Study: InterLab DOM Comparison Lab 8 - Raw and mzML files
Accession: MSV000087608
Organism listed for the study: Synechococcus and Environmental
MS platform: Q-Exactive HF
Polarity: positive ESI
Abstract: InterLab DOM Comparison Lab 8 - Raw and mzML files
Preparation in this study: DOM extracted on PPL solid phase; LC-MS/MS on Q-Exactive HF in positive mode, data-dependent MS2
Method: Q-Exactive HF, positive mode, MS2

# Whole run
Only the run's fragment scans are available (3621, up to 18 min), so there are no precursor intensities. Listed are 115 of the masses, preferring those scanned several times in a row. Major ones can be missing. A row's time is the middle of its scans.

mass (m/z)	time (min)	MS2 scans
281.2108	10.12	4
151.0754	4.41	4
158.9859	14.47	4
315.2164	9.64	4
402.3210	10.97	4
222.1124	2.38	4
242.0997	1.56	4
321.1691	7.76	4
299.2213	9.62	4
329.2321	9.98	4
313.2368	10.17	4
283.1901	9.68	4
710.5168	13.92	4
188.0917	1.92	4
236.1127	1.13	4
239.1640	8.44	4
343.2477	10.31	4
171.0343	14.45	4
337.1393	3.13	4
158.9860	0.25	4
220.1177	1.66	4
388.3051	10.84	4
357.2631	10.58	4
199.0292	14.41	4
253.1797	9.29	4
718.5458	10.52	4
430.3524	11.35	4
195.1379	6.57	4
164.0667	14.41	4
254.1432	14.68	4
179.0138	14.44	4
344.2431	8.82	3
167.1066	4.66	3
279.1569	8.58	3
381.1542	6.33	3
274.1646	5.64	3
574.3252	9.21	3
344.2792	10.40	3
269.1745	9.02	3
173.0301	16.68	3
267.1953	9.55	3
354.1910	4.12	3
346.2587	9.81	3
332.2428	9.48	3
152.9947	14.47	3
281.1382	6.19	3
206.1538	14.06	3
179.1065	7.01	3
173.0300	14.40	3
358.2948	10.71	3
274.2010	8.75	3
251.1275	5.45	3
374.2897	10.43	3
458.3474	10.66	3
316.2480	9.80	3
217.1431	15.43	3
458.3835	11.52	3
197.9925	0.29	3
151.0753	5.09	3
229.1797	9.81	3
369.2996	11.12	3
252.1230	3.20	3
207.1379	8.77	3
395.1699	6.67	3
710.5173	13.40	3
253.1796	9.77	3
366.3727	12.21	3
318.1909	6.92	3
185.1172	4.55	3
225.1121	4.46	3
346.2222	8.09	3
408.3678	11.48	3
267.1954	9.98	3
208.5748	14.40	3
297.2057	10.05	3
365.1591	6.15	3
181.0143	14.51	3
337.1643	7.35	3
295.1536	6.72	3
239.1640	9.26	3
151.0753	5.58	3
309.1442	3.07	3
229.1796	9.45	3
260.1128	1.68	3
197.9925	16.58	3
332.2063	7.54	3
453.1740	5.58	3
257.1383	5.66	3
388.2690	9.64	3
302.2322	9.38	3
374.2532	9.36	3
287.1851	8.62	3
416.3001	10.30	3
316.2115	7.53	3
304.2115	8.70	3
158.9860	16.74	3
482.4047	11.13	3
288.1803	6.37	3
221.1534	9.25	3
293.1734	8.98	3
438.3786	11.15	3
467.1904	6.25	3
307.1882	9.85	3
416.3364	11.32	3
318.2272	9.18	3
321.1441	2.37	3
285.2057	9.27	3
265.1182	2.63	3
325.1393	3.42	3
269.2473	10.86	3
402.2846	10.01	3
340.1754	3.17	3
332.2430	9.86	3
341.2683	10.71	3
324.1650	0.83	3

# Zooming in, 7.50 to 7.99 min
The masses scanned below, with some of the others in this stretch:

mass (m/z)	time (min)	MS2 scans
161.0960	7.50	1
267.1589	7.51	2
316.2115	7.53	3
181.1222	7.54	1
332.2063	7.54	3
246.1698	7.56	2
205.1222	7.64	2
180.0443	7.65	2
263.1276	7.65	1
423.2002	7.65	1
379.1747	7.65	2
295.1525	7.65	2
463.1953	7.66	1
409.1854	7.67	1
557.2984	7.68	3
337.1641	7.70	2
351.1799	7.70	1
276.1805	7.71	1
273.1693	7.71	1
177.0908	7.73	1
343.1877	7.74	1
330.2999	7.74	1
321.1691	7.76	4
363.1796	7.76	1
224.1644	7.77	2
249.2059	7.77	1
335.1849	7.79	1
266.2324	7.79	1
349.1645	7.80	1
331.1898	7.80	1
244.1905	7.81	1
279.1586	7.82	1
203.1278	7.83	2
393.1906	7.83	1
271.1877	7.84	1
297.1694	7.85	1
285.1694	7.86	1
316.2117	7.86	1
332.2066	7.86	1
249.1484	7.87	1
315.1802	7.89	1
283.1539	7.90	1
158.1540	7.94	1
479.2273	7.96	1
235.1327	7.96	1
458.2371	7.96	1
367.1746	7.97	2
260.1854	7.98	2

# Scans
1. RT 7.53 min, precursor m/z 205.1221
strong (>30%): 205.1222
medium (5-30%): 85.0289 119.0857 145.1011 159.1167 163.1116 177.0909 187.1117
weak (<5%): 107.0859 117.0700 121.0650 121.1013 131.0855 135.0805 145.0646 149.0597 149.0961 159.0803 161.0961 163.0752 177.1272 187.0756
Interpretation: Composition C13H17O2+; not identified further. Estimated probability 1.00.
Peak assignments: 205.1222: precursor; 187.1117: C13H15O+ loss of H2O; 177.1272: C12H17O+ loss of CO; 177.0909: C11H13O2+ loss of C2H4; 163.1116: C11H15O+ loss of C2H2O; 163.0752: C10H11O2+ loss of C3H6; 161.0961: C11H13O+ loss of C2H4O; 159.1167: C12H15+ loss of CH2O2; 159.0803: C11H11O+ loss of C2H6O; 149.0961: C10H13O+ loss of C3H4O; 149.0597: C9H9O2+ loss of C4H8; 145.1011: C11H13+ loss of C2H4O2; 145.0646: C10H9O+ loss of C3H8O; 135.0805: C9H11O+ loss of C4H6O; 131.0855: C10H11+ loss of C3H6O2; 121.1013: C9H13+ loss of C4H4O2; 121.0650: C8H9O+ loss of C5H8O; 119.0857: C9H11+ loss of C4H6O2; 117.0700: C9H9+ loss of C4H8O2; 107.0859: C8H11+ loss of C5H6O2; 85.0289: C4H5O2+

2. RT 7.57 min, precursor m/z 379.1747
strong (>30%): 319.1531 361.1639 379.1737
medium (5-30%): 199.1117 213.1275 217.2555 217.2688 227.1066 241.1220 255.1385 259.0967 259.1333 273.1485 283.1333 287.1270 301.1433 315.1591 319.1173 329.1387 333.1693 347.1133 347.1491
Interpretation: C20H27O7+; most likely C20H26O7 as [M+H]+. No structure assigned. Estimated probability 0.92.
Peak assignments: 379.1737: precursor; 347.1491: C19H23O6+ loss of CH4O; 329.1387: C19H21O5+; 319.1173: C17H19O6+ loss of C3H8O; 315.1591: C19H23O4+ loss of CH2O2 + H2O; 301.1433: C18H21O4+ loss of C2H6O3; 283.1333: C18H19O3+; 273.1485: C17H21O3+; 259.1333: C16H19O3+; 259.0967: C15H15O4+; 255.1385: C17H19O2+; 241.1220: C16H17O2+; 227.1066: C15H15O2+; 213.1275: C15H17O+; 199.1117: C14H15O+

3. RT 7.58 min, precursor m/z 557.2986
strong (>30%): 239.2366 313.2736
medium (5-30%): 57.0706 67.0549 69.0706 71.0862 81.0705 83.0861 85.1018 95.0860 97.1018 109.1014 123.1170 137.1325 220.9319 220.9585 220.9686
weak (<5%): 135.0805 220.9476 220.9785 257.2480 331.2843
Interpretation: Probably SQMG 16:0, C25H48O11S, as [M+H]+. Estimated probability 0.71.
Peak assignments: 331.2843: C19H39O4+; 313.2736: C19H37O3+; 239.2366: C16H31O+; 137.1325: C10H17+; 135.0805: C9H11O+; 123.1170: C9H15+; 109.1014: C8H13+; 97.1018: C7H13+; 95.0860: C7H11+; 85.1018: C6H13+; 83.0861: C6H11+; 81.0705: C6H9+; 71.0862: C5H11+; 69.0706: C5H9+; 67.0549: C5H7+; 57.0706: C4H9+

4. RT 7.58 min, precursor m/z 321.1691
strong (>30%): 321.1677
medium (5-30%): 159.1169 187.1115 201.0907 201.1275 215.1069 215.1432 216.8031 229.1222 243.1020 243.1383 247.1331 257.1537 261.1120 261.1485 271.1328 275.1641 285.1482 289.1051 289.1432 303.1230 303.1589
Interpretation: Neutral losses: H2O to 303.1589, CH4O to 289.1432, CH2O2 to 275.1641, C2H4O2 to 261.1485. By mass alone: 159.1169 C12H15+. No confident formula. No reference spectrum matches.

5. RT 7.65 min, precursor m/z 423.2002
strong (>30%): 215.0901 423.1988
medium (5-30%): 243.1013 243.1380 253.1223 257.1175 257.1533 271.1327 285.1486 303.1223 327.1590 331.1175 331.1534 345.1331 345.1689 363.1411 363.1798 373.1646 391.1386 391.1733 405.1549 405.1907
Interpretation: Neutral losses: H2O to 405.1907, C2H4O2 to 363.1798, C6H12O6 to 243.1380. No confident formula. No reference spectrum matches.

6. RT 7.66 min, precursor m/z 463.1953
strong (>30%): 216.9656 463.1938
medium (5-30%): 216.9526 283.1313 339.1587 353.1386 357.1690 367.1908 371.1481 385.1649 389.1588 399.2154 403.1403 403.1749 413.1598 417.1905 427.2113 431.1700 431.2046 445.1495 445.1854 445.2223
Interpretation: Neutral losses: H2O to 445.1854, CH4O to 431.1700, CH2O2 to 417.1905, C2H4O2 to 403.1749. Formula candidates: C18H32N4O8P+, score 0.12. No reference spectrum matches.

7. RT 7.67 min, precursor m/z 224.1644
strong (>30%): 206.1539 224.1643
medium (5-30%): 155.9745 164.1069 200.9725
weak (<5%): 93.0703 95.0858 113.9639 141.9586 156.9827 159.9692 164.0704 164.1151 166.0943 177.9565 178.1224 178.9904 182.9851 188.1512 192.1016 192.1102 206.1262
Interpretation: Ion formula probably C13H22NO2+. This spectrum alone may not be enough to confirm it. Estimated probability 0.79.
Peak assignments: 224.1643: precursor; 206.1539: C13H20NO+ loss of H2O; 178.1224: C11H16NO+ loss of C2H6O; 164.1069: C10H14NO+ loss of C3H8O; 95.0858: C7H11+; 93.0703: C7H9+
Structure candidates for C13H21NO2 [M+H]+, most likely first: CC(C)C=C1CC(C)(O)C2CCCN2C1=O 0.17; none of these 0.83

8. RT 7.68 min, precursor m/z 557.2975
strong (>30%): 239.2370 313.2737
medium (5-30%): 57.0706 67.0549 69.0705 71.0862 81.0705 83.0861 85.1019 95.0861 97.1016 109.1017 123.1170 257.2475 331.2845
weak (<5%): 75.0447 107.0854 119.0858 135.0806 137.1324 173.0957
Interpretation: Probably SQMG 16:0, C25H48O11S, as [M+H]+. Estimated probability 0.72.
Peak assignments: 331.2845: C19H39O4+; 313.2737: C19H37O3+; 257.2475: C16H33O2+; 239.2370: C16H31O+; 123.1170: C9H15+; 109.1017: C8H13+; 97.1016: C7H13+; 95.0861: C7H11+; 85.1019: C6H13+; 83.0861: C6H11+; 81.0705: C6H9+; 71.0862: C5H11+; 69.0705: C5H9+; 67.0549: C5H7+; 57.0706: C4H9+

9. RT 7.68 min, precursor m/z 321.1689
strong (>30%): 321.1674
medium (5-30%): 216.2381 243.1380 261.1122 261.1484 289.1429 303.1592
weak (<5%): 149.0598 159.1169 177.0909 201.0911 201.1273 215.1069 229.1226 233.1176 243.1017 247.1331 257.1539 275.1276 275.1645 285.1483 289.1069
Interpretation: Neutral losses: H2O to 303.1592, CH4O to 289.1429, CH2O2 to 275.1645, C2H4O2 to 261.1484. By mass alone: 159.1169 C12H15+. No confident formula. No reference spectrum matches.

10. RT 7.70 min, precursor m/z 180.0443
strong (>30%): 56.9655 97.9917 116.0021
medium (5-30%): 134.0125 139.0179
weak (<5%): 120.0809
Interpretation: Likely calcium adduct ion: CaC6H10N3O+. Estimated probability 0.90.

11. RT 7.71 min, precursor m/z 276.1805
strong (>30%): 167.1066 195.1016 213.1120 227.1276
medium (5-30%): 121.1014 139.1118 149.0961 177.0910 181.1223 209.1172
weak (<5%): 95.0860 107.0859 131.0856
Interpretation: Composition C13H26NO5+; not identified further. Estimated probability 1.00.
Peak assignments: 227.1276: C12H19O4+; 213.1120: C11H17O4+; 209.1172: C12H17O3+; 195.1016: C11H15O3+; 181.1223: C11H17O2+; 177.0910: C11H13O2+; 167.1066: C10H15O2+; 149.0961: C10H13O+; 139.1118: C9H15O+; 131.0856: C10H11+; 121.1014: C9H13+; 95.0860: C7H11+

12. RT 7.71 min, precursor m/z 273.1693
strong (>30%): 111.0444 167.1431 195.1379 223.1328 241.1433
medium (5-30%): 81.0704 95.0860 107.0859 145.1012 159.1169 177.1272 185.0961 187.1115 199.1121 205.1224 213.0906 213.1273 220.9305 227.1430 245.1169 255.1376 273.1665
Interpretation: C14H25O5+; most likely C14H24O5 as [M+H]+. No structure assigned. Estimated probability 0.95.
Peak assignments: 241.1433: C13H21O4+ loss of CH4O; 223.1328: C13H19O3+; 205.1224: C13H17O2+; 195.1379: C12H19O2+ loss of C2H6O3; 187.1115: C13H15O+; 185.0961: C13H13O+; 177.1272: C12H17O+; 167.1431: C11H19O+; 159.1169: C12H15+; 145.1012: C11H13+; 111.0444: C6H7O2+; 107.0859: C8H11+; 95.0860: C7H11+; 81.0704: C6H9+

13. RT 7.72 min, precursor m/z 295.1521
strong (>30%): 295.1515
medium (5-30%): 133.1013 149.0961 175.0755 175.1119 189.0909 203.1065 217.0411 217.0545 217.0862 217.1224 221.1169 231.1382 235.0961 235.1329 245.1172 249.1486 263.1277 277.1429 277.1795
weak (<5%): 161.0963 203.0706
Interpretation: C14H24NaO5+; most likely C14H24O5 as [M+Na]+. No structure assigned. This ion alone may not settle the call. Estimated probability 0.90.
Peak assignments: 295.1515: precursor; 235.1329: C14H19O3+; 221.1169: C13H17O3+; 217.1224: C14H17O2+; 203.1065: C13H15O2+; 189.0909: C12H13O2+; 175.1119: C12H15O+; 175.0755: C11H11O2+; 161.0963: C11H13O+; 149.0961: C10H13O+; 133.1013: C10H13+

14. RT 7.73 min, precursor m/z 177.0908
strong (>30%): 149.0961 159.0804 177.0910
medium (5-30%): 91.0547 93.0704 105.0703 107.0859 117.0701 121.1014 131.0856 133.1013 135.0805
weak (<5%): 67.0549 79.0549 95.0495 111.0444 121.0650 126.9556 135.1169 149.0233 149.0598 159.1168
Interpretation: Composition C11H13O2+; not identified further. Estimated probability 1.00.
Peak assignments: 177.0910: precursor; 159.0804: C11H11O+ loss of H2O; 149.0961: C10H13O+ loss of CO; 149.0598: C9H9O2+ loss of C2H4; 135.0805: C9H11O+ loss of C2H2O; 133.1013: C10H13+ loss of CO2; 131.0856: C10H11+ loss of CH2O2; 121.1014: C9H13+ loss of C2O2; 121.0650: C8H9O+ loss of C3H4O; 117.0701: C9H9+ loss of C2H4O2; 111.0444: C6H7O2+ loss of C5H6; 107.0859: C8H11+ loss of C3H2O2; 105.0703: C8H9+ loss of C3H4O2; 95.0495: C6H7O+ loss of C5H6O; 93.0704: C7H9+ loss of C4H4O2; 91.0547: C7H7+ loss of C4H6O2; 79.0549: C6H7+ loss of C5H6O2; 67.0549: C5H7+

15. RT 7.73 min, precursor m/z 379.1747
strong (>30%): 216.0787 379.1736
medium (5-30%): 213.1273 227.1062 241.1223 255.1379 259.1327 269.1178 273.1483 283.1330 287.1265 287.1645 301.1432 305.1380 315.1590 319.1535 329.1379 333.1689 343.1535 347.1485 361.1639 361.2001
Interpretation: Neutral losses: CH4O to 347.1485, 2 H2O to 343.1535, C2H4O2 to 319.1535, CH2O2 + H2O to 315.1590. No confident formula. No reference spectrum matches.

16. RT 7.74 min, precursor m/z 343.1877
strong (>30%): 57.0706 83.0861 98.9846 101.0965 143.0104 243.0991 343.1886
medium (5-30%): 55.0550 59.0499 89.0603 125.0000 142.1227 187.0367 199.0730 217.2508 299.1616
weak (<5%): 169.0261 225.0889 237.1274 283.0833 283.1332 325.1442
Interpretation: C14H32O7P+; most likely C14H31O7P as [M+H]+. No structure assigned. Estimated probability 0.94. Likely class: Organic phosphoric acids and derivatives.
Peak assignments: 343.1886: precursor; 299.1616: C12H28O6P+ loss of C2H4O; 243.0991: C8H20O6P+; 199.0730: C6H16O5P+; 187.0367: C4H12O6P+; 143.0104: C2H8O5P+; 125.0000: C2H6O4P+; 101.0965: C6H13O+; 98.9846: H4O4P+; 89.0603: C4H9O2+; 83.0861: C6H11+; 59.0499: C3H7O+; 57.0706: C4H9+; 55.0550: C4H7+

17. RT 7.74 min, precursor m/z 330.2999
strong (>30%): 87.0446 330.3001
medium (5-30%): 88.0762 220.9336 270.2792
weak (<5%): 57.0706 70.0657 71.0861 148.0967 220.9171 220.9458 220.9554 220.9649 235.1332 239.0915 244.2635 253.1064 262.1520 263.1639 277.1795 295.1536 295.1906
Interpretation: Ion formula probably C19H40NO3+. A better scan would help confirm this. Estimated probability 0.81.
Peak assignments: 330.3001: precursor; 270.2792: C17H36NO+ loss of C2H4O2; 244.2635: C15H34NO+ loss of C4H6O2; 148.0967: C6H14NO3+; 88.0762: C4H10NO+; 87.0446: C4H7O2+; 71.0861: C5H11+; 70.0657: C4H8N+; 57.0706: C4H9+

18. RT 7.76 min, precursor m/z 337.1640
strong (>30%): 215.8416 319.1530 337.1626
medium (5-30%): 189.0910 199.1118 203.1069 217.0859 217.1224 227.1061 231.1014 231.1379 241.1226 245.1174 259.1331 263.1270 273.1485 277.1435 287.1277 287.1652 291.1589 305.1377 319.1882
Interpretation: Neutral losses: CH4O to 305.1377, CH2O2 to 291.1589, C2H4O2 to 277.1435, CH2O2 + H2O to 273.1485. No confident formula. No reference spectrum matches.

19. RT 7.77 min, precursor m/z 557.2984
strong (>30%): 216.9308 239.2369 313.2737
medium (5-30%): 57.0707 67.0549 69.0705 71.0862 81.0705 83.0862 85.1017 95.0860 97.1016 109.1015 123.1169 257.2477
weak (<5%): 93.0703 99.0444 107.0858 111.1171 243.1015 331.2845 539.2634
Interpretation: Probably SQMG 16:0, C25H48O11S, as [M+H]+. Estimated probability 0.71.
Peak assignments: 331.2845: C19H39O4+; 313.2737: C19H37O3+; 257.2477: C16H33O2+; 239.2369: C16H31O+; 123.1169: C9H15+; 109.1015: C8H13+; 97.1016: C7H13+; 95.0860: C7H11+; 85.1017: C6H13+; 83.0862: C6H11+; 81.0705: C6H9+; 71.0862: C5H11+; 69.0705: C5H9+; 67.0549: C5H7+; 57.0707: C4H9+

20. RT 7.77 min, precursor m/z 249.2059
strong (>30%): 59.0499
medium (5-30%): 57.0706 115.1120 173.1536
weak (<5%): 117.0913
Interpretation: Composition C13H29O4+; not identified further. Estimated probability 1.00. Likely class: Organooxygen compounds.
Peak assignments: 173.1536: C10H21O2+ loss of C3H8O2; 115.1120: C7H15O+; 59.0499: C3H7O+; 57.0706: C4H9+

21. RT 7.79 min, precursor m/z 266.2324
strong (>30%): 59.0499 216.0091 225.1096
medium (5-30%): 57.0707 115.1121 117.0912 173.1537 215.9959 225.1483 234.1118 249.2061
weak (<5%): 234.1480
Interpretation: [M+NH4]+ of C13H28O4; a weak lead is 3-[3-(3-butoxypropoxy)propoxy]propan-1-ol, CCCCOCCCOCCCOCCCO or something close to it. Estimated probability 0.57. Likely class: Organooxygen compounds.
Peak assignments: 249.2061: C13H29O4+ loss of NH3; 173.1537: C10H21O2+; 117.0912: C6H13O2+; 115.1121: C7H15O+; 59.0499: C3H7O+; 57.0707: C4H9+
Structure candidates for C13H28O4 [M+NH4]+, most likely first: 3-[3-(3-butoxypropoxy)propoxy]propan-1-ol, CCCCOCCCOCCCOCCCO 0.18; Tri(propylene glycol) butyl ether, CCCCOCC(C)OCC(C)OCC(C)O 0.06; none of these 0.76

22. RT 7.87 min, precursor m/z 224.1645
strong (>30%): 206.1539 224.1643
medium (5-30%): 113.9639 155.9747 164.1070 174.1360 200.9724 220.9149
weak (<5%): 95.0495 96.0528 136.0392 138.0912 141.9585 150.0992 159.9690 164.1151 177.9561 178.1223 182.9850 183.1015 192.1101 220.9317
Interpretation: Composition C13H22NO2+; not identified further. Estimated probability 0.98.
Peak assignments: 224.1643: precursor; 206.1539: C13H20NO+ loss of H2O; 178.1223: C11H16NO+ loss of C2H6O; 164.1070: C10H14NO+ loss of C3H8O; 138.0912: C8H12NO+ loss of C5H10O; 95.0495: C6H7O+

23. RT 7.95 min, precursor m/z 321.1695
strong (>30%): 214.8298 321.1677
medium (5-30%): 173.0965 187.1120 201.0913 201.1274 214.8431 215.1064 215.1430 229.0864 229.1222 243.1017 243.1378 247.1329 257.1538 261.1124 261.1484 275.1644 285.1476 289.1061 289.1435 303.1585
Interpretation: Neutral losses: CH4O to 289.1435, CH2O2 to 275.1644, C2H4O2 to 261.1484, CH2O2 + H2O to 257.1538. No confident formula. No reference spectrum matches.

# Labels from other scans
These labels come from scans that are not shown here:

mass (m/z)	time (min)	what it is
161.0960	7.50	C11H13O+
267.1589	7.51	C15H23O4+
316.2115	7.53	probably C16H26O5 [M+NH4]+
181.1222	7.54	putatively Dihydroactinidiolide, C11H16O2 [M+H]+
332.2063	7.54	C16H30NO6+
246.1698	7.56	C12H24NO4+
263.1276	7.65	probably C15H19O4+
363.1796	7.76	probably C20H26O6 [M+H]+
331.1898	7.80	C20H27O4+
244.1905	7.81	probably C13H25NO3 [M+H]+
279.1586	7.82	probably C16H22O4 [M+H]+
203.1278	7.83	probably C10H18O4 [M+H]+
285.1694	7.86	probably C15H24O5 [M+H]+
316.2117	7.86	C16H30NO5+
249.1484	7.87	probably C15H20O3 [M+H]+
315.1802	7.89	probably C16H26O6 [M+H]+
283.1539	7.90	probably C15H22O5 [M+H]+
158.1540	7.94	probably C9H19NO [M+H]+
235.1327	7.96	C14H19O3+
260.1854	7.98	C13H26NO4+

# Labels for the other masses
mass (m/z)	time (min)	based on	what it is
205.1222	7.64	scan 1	C13H17O2+
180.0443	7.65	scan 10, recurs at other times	probably a calcium adduct ion (perhaps background, or a peak's tail)
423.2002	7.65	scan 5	unlabelled
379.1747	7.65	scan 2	probably C20H26O7 [M+H]+
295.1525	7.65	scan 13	probably C14H24O5 [M+Na]+
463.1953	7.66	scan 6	unlabelled
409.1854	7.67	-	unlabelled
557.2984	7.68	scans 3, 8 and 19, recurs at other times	likely SQMG 16:0, C25H48O11S [M+H]+ (perhaps background, or a peak's tail)
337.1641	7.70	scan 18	unlabelled
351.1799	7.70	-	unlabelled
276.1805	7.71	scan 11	C13H26NO5+
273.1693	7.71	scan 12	probably C14H24O5 [M+H]+
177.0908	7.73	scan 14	C11H13O2+
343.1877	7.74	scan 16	probably C14H31O7P [M+H]+
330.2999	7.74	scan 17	tentatively C19H40NO3+
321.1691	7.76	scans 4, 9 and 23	unlabelled
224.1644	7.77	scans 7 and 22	tentatively C13H22NO2+
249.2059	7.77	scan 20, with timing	probably [M+H]+ of the molecule that gives 266.2324 (tentatively 3-[3-(3-butoxypropoxy)propoxy]propan-1-ol or an isomer), usually a lab contaminant
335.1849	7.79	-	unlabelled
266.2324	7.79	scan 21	tentatively 3-[3-(3-butoxypropoxy)propoxy]propan-1-ol or an isomer, C13H28O4 [M+NH4]+, usually a lab contaminant
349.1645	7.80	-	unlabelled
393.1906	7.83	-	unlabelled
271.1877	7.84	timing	probably [M+Na]+ of the molecule that gives 266.2324 (tentatively 3-[3-(3-butoxypropoxy)propoxy]propan-1-ol or an isomer), usually a lab contaminant
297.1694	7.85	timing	probably [M+H-H2O]+ of the molecule that gives 315.1802 (C16H26O6)
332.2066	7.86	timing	probably [M+NH4]+ of the molecule that gives 315.1802 (C16H26O6)
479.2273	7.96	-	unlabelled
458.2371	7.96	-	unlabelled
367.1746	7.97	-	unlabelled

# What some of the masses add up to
- At 7.79 min, 3 masses probably come from one molecule, tentatively 3-[3-(3-butoxypropoxy)propoxy]propan-1-ol or an isomer (C13H28O4), usually a lab contaminant: 266.2324 [M+NH4]+, 249.2059 [M+H]+ and 271.1877 [M+Na]+.
- At 7.89 min, 3 masses probably come from one molecule, C16H26O6: 315.1802 [M+H]+, 332.2066 [M+NH4]+ and 297.1694 [M+H-H2O]+.